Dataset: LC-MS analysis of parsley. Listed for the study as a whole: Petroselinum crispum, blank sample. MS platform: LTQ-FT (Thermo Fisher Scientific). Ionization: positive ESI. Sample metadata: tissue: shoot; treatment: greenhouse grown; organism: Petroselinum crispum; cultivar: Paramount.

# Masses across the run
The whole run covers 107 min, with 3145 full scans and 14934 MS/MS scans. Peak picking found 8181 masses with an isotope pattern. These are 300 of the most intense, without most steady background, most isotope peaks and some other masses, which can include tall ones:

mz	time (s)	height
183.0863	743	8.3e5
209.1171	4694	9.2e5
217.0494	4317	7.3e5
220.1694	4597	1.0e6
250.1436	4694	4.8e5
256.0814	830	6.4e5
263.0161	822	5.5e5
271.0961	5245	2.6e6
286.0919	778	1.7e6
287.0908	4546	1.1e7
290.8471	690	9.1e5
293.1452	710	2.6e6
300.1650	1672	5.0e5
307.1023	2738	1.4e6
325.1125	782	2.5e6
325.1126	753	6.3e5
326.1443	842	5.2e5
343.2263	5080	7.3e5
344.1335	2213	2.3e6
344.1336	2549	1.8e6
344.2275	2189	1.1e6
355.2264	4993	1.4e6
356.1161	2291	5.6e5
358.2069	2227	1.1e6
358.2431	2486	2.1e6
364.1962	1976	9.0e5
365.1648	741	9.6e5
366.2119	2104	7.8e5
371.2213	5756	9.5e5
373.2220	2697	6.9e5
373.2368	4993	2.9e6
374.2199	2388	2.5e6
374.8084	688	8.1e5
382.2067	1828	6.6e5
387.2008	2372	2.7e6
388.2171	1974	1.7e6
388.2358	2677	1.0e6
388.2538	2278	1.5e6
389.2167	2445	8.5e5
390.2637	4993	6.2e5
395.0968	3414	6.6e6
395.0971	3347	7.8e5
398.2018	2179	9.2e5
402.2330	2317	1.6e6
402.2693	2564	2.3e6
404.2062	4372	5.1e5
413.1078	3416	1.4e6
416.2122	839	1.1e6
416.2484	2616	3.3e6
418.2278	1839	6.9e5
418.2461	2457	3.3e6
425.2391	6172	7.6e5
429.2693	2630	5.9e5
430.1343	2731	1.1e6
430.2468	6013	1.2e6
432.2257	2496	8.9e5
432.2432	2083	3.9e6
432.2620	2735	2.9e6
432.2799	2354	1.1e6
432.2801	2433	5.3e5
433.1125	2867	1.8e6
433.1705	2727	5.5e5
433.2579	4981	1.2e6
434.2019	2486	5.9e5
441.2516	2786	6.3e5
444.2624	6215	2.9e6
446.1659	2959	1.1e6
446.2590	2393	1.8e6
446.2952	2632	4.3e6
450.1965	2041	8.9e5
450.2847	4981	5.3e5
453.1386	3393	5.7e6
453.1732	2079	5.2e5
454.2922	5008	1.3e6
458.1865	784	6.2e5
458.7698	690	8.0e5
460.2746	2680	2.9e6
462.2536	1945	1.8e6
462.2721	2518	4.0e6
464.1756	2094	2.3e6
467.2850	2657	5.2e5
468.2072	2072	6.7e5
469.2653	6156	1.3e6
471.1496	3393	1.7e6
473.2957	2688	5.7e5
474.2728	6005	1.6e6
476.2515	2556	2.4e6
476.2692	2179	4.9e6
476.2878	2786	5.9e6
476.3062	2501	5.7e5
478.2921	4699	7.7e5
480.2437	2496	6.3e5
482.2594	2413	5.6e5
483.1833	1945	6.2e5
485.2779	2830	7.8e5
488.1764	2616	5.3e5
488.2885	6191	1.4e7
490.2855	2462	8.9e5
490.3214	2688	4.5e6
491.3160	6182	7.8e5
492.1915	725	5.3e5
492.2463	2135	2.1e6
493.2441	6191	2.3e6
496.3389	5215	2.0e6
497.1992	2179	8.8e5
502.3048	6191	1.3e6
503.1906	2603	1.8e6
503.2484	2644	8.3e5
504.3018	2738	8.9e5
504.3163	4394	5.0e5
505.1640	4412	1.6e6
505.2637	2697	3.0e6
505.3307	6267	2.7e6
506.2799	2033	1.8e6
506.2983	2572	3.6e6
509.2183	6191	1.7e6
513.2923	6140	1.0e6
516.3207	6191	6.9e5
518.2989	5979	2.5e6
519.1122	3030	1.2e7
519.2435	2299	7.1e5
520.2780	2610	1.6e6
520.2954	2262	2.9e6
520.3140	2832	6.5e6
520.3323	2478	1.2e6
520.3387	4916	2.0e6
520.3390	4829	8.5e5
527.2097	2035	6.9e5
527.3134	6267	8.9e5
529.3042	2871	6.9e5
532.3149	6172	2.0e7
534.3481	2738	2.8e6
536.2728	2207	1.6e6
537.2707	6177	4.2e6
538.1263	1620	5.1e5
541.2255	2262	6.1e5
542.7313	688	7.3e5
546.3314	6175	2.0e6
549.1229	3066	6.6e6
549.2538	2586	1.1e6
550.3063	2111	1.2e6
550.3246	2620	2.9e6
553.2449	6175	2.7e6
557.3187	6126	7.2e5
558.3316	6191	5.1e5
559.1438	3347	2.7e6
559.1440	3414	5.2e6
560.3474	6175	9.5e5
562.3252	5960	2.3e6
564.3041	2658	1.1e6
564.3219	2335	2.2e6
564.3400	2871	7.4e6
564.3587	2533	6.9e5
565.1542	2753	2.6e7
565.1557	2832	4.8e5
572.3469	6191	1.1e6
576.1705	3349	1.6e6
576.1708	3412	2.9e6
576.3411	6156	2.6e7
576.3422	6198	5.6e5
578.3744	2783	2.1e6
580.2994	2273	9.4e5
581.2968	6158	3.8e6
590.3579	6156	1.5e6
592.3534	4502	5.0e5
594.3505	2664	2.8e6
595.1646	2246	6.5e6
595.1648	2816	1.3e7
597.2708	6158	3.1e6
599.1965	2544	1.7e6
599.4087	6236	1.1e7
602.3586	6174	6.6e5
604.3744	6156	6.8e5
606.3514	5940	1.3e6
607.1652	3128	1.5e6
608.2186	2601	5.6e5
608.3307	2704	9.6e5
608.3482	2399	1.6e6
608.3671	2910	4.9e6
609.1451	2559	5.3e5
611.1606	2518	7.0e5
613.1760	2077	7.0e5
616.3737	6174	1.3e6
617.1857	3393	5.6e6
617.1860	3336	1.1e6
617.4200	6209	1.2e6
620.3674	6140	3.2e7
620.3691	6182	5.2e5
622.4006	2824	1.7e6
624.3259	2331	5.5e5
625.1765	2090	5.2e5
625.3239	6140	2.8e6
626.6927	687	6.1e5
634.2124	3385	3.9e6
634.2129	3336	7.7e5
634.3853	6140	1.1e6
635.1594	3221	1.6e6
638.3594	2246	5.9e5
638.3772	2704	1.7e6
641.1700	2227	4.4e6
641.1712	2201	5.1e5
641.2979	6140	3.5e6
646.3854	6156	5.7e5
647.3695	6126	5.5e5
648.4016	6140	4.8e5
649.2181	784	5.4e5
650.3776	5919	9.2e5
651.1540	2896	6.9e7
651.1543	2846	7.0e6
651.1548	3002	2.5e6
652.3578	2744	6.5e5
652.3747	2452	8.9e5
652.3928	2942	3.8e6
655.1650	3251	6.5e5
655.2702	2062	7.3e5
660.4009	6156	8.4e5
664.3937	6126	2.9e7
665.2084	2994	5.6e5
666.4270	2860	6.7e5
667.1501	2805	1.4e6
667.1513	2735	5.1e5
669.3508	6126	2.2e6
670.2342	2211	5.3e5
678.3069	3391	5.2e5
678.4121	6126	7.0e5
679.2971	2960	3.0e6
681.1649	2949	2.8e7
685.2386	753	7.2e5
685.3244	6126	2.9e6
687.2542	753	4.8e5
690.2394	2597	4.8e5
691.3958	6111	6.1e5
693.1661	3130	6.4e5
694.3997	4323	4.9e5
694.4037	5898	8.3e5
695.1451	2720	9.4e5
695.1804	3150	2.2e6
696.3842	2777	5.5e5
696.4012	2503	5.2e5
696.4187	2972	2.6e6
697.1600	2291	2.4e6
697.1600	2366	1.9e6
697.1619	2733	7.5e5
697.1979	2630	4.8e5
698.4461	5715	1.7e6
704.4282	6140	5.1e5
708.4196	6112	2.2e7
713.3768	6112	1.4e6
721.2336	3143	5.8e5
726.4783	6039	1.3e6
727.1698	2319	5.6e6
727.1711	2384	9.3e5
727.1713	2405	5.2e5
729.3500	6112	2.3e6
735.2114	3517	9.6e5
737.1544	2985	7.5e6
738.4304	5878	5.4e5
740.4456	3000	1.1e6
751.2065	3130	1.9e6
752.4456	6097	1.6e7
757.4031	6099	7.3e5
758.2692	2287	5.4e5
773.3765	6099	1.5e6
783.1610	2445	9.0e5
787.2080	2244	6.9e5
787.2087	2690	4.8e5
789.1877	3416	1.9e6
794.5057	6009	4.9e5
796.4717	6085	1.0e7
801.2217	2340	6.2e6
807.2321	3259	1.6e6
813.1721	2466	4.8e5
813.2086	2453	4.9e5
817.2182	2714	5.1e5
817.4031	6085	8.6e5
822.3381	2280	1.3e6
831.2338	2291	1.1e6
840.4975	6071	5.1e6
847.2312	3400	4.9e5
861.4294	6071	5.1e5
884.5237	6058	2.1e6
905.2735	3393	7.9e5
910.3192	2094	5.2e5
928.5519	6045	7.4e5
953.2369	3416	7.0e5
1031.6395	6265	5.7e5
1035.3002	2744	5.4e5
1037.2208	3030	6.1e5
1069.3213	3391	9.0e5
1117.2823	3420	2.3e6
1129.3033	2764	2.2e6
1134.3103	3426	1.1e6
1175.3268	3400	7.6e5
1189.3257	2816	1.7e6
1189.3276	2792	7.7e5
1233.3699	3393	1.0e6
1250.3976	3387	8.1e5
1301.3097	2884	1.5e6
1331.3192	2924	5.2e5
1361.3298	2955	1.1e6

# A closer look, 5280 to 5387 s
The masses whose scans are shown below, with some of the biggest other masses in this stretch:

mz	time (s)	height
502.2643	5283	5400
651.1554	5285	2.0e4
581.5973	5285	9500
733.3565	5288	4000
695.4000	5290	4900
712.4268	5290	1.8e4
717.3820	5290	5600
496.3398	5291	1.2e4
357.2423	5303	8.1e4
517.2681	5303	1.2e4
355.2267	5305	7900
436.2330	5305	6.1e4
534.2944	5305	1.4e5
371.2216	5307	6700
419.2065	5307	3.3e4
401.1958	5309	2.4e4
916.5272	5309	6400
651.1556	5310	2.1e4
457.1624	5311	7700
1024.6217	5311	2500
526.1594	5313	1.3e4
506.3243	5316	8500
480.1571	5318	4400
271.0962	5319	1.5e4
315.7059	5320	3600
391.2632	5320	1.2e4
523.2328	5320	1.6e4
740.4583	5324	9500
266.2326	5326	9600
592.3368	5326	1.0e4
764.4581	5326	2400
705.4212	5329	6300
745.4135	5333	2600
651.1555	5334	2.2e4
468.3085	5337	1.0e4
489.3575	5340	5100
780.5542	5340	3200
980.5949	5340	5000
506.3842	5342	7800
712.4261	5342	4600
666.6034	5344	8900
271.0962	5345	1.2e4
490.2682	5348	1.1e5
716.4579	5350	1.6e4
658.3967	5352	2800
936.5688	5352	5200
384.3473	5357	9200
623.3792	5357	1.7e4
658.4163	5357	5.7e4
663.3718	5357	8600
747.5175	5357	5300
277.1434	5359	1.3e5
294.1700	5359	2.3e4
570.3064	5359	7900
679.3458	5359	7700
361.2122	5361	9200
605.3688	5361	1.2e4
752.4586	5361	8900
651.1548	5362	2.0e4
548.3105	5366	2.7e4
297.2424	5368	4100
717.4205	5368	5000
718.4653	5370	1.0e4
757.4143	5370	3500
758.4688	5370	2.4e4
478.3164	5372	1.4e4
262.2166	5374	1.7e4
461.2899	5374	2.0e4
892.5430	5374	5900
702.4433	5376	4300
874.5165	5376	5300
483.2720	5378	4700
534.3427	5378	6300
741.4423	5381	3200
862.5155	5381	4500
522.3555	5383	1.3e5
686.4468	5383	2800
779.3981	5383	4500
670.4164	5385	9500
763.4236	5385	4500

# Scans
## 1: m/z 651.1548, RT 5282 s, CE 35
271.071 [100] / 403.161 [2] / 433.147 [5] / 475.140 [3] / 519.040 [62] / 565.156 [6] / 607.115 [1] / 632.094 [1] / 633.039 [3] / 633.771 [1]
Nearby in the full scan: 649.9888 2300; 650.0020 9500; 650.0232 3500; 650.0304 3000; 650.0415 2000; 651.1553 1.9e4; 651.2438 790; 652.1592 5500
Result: The ion is C29H31O17+. A better scan would help confirm this. Some main peaks are unassigned, so the spectrum may be mixed.

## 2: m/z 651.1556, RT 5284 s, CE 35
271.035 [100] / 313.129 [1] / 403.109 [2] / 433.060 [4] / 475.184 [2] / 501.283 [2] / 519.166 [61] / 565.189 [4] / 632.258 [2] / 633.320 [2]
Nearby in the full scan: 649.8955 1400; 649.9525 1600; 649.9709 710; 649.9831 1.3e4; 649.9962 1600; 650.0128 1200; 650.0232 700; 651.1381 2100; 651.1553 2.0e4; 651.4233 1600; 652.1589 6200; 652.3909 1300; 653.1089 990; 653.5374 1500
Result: The ion is C29H31O17+. A better scan would help confirm this. Some main peaks are unassigned, so the spectrum may be mixed.

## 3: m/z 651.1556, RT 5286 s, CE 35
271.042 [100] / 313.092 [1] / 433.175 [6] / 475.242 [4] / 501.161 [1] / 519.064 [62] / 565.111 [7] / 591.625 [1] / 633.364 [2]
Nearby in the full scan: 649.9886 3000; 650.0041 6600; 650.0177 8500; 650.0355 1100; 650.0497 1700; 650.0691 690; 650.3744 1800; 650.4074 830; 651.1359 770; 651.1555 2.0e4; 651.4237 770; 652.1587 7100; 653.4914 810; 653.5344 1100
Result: The ion is C29H31O17+. A better scan would help confirm this.

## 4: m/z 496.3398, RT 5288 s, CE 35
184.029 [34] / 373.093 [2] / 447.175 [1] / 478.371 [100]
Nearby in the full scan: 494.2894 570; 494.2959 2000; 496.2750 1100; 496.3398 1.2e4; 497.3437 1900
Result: Ion formula probably C24H51NO7P+. A better scan would help confirm this. Some main peaks are unassigned, so the spectrum may be mixed.

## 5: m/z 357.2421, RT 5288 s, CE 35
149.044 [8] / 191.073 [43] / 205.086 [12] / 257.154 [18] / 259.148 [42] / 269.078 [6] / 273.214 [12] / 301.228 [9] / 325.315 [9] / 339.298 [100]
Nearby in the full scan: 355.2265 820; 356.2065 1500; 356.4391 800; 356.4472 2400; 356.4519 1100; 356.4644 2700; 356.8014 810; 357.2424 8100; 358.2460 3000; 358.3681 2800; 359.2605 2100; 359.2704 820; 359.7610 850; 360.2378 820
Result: The ion is C23H33O3+. A better scan would help confirm this. Some main peaks are unassigned, so the spectrum may be mixed.

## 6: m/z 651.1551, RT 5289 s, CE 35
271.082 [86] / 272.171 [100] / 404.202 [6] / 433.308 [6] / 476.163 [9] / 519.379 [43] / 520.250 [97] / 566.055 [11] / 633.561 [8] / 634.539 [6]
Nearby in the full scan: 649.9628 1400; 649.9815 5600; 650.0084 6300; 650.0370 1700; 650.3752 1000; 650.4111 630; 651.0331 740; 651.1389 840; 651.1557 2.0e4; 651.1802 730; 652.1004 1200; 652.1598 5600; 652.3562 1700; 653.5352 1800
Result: The ion is C29H31O17+. A better scan would help confirm this. Some main peaks are unassigned, so the spectrum may be mixed.

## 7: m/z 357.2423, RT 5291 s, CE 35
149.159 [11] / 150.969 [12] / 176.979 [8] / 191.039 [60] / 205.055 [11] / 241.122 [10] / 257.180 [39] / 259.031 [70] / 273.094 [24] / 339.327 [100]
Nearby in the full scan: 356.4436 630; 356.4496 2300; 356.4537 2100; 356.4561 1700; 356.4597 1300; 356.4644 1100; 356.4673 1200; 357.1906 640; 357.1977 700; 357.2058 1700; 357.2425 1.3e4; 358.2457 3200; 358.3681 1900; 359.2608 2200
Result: The ion is C23H33O3+. A better scan would help confirm this. Some main peaks are unassigned, so the spectrum may be mixed. The spectrum may be mixed.

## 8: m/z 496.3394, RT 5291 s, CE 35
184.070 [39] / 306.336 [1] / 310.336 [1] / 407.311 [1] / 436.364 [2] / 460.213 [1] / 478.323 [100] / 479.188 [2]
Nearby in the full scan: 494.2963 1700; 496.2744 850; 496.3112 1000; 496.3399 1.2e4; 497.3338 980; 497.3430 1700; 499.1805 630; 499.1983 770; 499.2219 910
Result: Ion formula probably C24H51NO7P+.

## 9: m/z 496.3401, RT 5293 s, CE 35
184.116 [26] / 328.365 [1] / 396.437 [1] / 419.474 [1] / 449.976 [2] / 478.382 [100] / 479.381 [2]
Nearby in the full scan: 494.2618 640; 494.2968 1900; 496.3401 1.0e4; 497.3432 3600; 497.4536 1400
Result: Ion formula probably C24H51NO7P+. A better scan would help confirm this. Some main peaks are unassigned, so the spectrum may be mixed.

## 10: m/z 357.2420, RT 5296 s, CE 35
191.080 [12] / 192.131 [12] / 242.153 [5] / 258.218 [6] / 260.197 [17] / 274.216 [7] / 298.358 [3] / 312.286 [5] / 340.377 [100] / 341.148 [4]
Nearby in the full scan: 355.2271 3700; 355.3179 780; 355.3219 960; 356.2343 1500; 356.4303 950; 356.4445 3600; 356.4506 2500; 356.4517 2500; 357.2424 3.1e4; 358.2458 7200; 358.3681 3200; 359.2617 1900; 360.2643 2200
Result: The ion is C23H33O3+. A better scan would help confirm this. Some main peaks are unassigned, so the spectrum may be mixed.

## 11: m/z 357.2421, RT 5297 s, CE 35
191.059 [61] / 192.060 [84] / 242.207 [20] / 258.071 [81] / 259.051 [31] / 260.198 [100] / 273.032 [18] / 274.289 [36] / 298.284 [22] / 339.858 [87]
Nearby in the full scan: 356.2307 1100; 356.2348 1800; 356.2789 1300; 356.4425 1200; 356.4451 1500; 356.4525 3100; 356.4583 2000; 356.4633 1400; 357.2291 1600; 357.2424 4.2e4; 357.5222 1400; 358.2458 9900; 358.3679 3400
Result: The ion is C23H33O3+. A better scan would help confirm this. Some main peaks are unassigned, so the spectrum may be mixed.

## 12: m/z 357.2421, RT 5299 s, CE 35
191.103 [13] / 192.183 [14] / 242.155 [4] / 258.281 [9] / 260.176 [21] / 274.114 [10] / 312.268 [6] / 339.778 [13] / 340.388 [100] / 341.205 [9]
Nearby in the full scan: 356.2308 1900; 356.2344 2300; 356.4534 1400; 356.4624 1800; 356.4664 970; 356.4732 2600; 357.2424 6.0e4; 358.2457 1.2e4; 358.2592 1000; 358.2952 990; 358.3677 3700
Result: The ion is C23H33O3+. A better scan would help confirm this. Some main peaks are unassigned, so the spectrum may be mixed.

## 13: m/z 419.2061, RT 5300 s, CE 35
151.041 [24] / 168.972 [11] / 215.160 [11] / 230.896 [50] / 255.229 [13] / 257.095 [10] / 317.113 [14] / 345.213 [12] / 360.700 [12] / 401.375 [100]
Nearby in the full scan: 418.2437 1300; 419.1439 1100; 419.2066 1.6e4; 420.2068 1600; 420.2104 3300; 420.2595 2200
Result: Ion formula probably C23H31O7+. This ion alone may not settle the call. Some main peaks are unassigned, so the spectrum may be mixed.

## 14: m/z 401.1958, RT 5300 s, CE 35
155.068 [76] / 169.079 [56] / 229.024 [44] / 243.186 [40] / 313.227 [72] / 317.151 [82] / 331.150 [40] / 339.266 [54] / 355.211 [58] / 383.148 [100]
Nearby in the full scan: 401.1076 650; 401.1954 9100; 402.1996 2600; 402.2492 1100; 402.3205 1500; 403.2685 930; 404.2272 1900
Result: The ion is C23H29O6+. A better scan would help confirm this. Some main peaks are unassigned, so the spectrum may be mixed.

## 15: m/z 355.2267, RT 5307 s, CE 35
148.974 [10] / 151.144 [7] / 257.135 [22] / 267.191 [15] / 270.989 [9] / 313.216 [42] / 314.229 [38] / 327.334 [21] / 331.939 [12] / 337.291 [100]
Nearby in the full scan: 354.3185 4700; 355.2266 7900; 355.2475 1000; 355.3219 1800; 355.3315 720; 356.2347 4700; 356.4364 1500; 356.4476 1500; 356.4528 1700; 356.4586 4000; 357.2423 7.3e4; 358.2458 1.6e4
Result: Ion formula probably C23H31O3+. Some main peaks are unassigned, so the spectrum may be mixed.

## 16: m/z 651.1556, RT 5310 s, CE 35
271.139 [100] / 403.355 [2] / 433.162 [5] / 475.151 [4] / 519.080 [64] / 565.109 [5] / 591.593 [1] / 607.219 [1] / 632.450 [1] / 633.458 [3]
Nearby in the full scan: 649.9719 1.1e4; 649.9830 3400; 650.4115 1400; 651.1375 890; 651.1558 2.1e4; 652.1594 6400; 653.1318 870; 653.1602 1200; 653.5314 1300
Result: The ion is C29H31O17+. A better scan would help confirm this.

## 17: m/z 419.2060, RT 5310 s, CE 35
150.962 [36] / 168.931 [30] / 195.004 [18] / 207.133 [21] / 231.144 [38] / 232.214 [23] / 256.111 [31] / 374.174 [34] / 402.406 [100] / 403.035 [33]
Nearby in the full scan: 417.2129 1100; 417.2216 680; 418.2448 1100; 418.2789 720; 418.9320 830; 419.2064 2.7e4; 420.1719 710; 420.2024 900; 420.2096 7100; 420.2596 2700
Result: Ion formula probably C23H31O7+. This ion alone may not settle the call. Some main peaks are unassigned, so the spectrum may be mixed.

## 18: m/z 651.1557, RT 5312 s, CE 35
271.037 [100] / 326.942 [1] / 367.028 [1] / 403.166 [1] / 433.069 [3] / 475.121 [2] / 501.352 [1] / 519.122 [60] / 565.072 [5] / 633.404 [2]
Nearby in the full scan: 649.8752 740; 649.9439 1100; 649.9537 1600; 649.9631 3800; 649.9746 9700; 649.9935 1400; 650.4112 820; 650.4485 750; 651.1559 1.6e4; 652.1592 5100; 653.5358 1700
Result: The ion is C29H31O17+. A better scan would help confirm this.

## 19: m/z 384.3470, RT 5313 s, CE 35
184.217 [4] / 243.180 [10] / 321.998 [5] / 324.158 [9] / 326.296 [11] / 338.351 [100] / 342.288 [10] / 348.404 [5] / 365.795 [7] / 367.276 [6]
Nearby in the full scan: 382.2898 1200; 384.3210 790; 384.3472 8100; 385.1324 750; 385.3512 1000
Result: Ion formula probably C23H46NO3+. A better scan would help confirm this.

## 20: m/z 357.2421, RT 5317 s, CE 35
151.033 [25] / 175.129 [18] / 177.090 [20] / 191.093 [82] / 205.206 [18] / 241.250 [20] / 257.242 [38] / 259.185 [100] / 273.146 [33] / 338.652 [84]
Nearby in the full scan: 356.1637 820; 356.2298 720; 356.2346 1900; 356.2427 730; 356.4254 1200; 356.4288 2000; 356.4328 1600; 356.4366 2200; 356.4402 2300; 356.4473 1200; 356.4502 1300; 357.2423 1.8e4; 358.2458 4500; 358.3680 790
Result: The ion is C23H33O3+. A better scan would help confirm this. Some main peaks are unassigned, so the spectrum may be mixed.

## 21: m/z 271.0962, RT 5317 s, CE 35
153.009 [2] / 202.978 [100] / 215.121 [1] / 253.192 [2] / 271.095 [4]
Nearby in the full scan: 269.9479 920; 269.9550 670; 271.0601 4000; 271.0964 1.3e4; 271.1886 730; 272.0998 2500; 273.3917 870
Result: Ion formula probably C16H15O4+. A better scan would help confirm this. Some main peaks are unassigned, so the spectrum may be mixed.

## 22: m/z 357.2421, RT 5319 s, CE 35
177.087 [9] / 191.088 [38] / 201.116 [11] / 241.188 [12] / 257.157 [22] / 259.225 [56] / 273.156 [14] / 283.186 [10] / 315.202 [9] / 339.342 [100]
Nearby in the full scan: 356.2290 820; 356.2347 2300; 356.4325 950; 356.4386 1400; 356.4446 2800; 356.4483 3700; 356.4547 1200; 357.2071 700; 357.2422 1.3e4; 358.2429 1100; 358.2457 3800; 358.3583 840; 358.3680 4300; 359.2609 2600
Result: The ion is C23H33O3+. A better scan would help confirm this. Some main peaks are unassigned, so the spectrum may be mixed.

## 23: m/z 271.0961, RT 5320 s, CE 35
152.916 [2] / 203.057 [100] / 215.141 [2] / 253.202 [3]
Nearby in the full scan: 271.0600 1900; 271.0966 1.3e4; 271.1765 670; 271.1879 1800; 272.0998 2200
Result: Ion formula probably C16H15O4+. A better scan would help confirm this. Some main peaks are unassigned, so the spectrum may be mixed.

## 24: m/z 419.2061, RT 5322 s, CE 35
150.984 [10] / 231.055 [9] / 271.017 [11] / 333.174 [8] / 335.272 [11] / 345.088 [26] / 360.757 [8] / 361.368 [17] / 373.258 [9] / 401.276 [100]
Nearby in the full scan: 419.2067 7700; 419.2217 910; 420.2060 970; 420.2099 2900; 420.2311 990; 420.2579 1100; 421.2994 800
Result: Ion formula probably C23H31O7+. This ion alone may not settle the call. Some main peaks are unassigned, so the spectrum may be mixed.

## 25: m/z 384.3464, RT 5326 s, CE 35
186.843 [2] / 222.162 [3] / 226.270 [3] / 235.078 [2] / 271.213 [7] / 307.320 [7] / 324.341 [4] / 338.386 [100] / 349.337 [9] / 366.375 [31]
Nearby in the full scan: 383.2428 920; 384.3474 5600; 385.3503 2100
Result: Ion formula probably C23H46NO3+. A better scan would help confirm this. Some main peaks are unassigned, so the spectrum may be mixed.

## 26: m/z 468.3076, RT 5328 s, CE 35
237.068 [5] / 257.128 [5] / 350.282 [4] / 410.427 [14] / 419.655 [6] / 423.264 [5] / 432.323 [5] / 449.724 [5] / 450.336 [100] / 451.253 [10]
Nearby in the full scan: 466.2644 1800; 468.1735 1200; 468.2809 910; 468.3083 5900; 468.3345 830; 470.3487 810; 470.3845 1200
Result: Ion formula probably C22H47NO7P+. Some main peaks are unassigned, so the spectrum may be mixed.

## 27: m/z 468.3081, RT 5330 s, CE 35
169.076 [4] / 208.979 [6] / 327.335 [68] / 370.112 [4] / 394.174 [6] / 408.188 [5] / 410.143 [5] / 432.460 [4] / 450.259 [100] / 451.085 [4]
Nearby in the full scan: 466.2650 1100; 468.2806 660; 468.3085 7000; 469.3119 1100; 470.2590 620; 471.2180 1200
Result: Ion formula probably C22H47NO7P+. A better scan would help confirm this. Some main peaks are unassigned, so the spectrum may be mixed.

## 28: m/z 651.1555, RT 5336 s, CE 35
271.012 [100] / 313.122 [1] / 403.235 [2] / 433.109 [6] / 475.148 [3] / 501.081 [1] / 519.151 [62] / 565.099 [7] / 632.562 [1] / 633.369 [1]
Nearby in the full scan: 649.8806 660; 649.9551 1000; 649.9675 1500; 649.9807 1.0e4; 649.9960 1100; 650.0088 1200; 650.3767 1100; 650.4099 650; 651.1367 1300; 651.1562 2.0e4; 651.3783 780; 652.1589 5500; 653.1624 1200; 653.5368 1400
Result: Ranked ion formulas (unconfirmed): C21H37N2O17P2+, score 0.46. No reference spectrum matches.

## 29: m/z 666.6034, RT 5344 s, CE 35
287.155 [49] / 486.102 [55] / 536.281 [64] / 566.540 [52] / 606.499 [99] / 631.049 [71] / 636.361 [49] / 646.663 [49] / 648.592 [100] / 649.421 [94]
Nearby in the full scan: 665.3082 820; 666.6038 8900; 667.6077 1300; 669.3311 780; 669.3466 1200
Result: Ion formula probably C41H80NO5+. Some main peaks are unassigned, so the spectrum may be mixed.

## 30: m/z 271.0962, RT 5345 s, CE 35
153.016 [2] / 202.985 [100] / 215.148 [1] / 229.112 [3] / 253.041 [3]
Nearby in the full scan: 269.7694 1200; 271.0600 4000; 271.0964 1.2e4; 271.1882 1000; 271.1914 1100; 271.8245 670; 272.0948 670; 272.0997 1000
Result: The ion is C16H15O4+. A better scan would help confirm this. Some main peaks are unassigned, so the spectrum may be mixed.

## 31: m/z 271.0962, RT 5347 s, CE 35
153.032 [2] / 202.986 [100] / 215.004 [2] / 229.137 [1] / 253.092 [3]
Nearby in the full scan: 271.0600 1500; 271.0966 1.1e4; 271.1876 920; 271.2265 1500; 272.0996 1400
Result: The ion is C16H15O4+. A better scan would help confirm this. Some main peaks are unassigned, so the spectrum may be mixed.

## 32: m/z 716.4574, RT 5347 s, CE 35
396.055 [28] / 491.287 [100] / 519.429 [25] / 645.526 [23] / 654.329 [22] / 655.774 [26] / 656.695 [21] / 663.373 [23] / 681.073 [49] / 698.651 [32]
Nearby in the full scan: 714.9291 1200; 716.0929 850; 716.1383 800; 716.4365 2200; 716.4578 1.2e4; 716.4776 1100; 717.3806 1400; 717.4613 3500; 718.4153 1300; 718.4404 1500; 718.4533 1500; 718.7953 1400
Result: Ion formula probably C37H66NO12+. Some main peaks are unassigned, so the spectrum may be mixed.

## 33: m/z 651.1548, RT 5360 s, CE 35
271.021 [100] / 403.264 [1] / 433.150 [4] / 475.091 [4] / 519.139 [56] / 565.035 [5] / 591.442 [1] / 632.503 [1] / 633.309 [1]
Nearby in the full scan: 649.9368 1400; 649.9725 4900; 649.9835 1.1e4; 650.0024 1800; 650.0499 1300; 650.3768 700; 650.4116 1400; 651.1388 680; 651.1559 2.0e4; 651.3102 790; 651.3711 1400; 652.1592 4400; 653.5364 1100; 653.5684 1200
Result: The ion is C29H31O17+. A better scan would help confirm this.

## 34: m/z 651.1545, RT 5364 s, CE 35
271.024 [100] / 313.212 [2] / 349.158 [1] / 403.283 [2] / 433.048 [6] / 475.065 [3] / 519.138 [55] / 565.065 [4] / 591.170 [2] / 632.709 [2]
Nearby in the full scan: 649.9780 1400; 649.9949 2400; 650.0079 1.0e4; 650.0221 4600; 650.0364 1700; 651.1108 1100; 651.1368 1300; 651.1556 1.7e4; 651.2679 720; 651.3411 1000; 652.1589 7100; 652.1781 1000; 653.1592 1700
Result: The ion is C29H31O17+. A better scan would help confirm this.
Peaks: m/z 433.048 C12H17O17+

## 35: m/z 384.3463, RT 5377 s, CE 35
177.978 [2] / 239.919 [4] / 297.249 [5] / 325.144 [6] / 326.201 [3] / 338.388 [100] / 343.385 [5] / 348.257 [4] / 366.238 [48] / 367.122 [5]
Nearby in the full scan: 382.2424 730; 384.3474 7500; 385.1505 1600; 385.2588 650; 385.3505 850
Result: Ion formula probably C23H46NO3+. A better scan would help confirm this. Some main peaks are unassigned, so the spectrum may be mixed.

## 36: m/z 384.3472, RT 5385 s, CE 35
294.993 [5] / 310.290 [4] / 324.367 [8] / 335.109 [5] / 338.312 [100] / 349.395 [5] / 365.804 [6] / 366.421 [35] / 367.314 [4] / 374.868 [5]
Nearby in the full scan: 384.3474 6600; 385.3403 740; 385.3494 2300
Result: Ion formula probably C23H46NO3+. Some main peaks are unassigned, so the spectrum may be mixed.

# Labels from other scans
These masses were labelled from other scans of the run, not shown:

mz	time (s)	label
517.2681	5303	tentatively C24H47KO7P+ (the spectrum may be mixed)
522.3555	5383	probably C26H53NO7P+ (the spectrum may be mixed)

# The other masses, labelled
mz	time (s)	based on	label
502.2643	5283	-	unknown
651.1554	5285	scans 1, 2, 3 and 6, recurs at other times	probably C29H31O17+ (the spectrum may be mixed) (perhaps background, or a peak's tail)
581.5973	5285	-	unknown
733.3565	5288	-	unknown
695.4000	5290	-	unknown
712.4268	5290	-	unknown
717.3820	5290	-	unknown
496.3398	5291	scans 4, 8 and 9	tentatively C24H51NO7P+ (the spectrum may be mixed)
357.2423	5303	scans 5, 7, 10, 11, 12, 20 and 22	probably C23H33O3+ (the spectrum may be mixed)
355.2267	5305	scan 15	tentatively C23H31O3+ (the spectrum may be mixed)
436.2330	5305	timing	probably [M+NH4]+ of the molecule that gives 419.2065 (tentatively C23H30O7)
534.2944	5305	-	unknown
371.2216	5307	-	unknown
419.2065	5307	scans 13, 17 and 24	tentatively C23H31O7+ (the spectrum may be mixed), which with 436.2330 and 457.1624 fits [M+H]+ of C23H30O7
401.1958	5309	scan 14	probably C23H29O6+ (the spectrum may be mixed)
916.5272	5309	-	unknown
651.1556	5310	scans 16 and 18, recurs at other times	probably C29H31O17+ (perhaps background, or a peak's tail)
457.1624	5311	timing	probably [M+K]+ of the molecule that gives 419.2065 (tentatively C23H30O7)
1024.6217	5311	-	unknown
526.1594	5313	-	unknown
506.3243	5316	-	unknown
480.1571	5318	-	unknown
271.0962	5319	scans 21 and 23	tentatively C16H15O4+ (the spectrum may be mixed)
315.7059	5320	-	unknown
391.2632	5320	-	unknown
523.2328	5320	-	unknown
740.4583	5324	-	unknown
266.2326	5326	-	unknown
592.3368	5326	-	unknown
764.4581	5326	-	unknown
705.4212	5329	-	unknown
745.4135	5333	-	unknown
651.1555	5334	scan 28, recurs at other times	unknown (perhaps background, or a peak's tail)
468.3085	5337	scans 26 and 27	tentatively C22H47NO7P+ (the spectrum may be mixed)
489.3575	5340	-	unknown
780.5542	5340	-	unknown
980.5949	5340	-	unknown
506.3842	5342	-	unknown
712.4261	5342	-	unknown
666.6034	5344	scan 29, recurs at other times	tentatively C41H80NO5+ (the spectrum may be mixed) (perhaps background, or a peak's tail)
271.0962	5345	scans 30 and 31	probably C16H15O4+ (the spectrum may be mixed)
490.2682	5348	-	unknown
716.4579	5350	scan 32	tentatively C37H66NO12+ (the spectrum may be mixed)
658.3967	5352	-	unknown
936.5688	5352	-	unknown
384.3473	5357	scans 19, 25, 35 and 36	tentatively C23H46NO3+
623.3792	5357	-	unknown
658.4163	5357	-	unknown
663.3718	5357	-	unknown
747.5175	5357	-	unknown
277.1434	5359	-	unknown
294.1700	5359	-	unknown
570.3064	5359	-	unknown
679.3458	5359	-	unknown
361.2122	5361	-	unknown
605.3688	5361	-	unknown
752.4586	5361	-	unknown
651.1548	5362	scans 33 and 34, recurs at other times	probably C29H31O17+ (perhaps background, or a peak's tail)
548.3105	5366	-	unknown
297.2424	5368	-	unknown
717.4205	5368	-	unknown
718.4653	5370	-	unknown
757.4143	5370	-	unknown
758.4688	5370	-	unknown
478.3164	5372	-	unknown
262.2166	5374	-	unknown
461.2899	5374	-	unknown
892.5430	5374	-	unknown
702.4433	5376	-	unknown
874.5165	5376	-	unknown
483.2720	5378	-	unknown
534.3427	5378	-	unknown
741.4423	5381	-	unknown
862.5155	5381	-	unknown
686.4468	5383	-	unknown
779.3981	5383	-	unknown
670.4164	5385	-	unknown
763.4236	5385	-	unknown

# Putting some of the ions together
- At 5307 s, 3 masses probably come from one molecule, C23H30O7: 419.2065 [M+H]+, 436.2330 [M+NH4]+ and 457.1624 [M+K]+.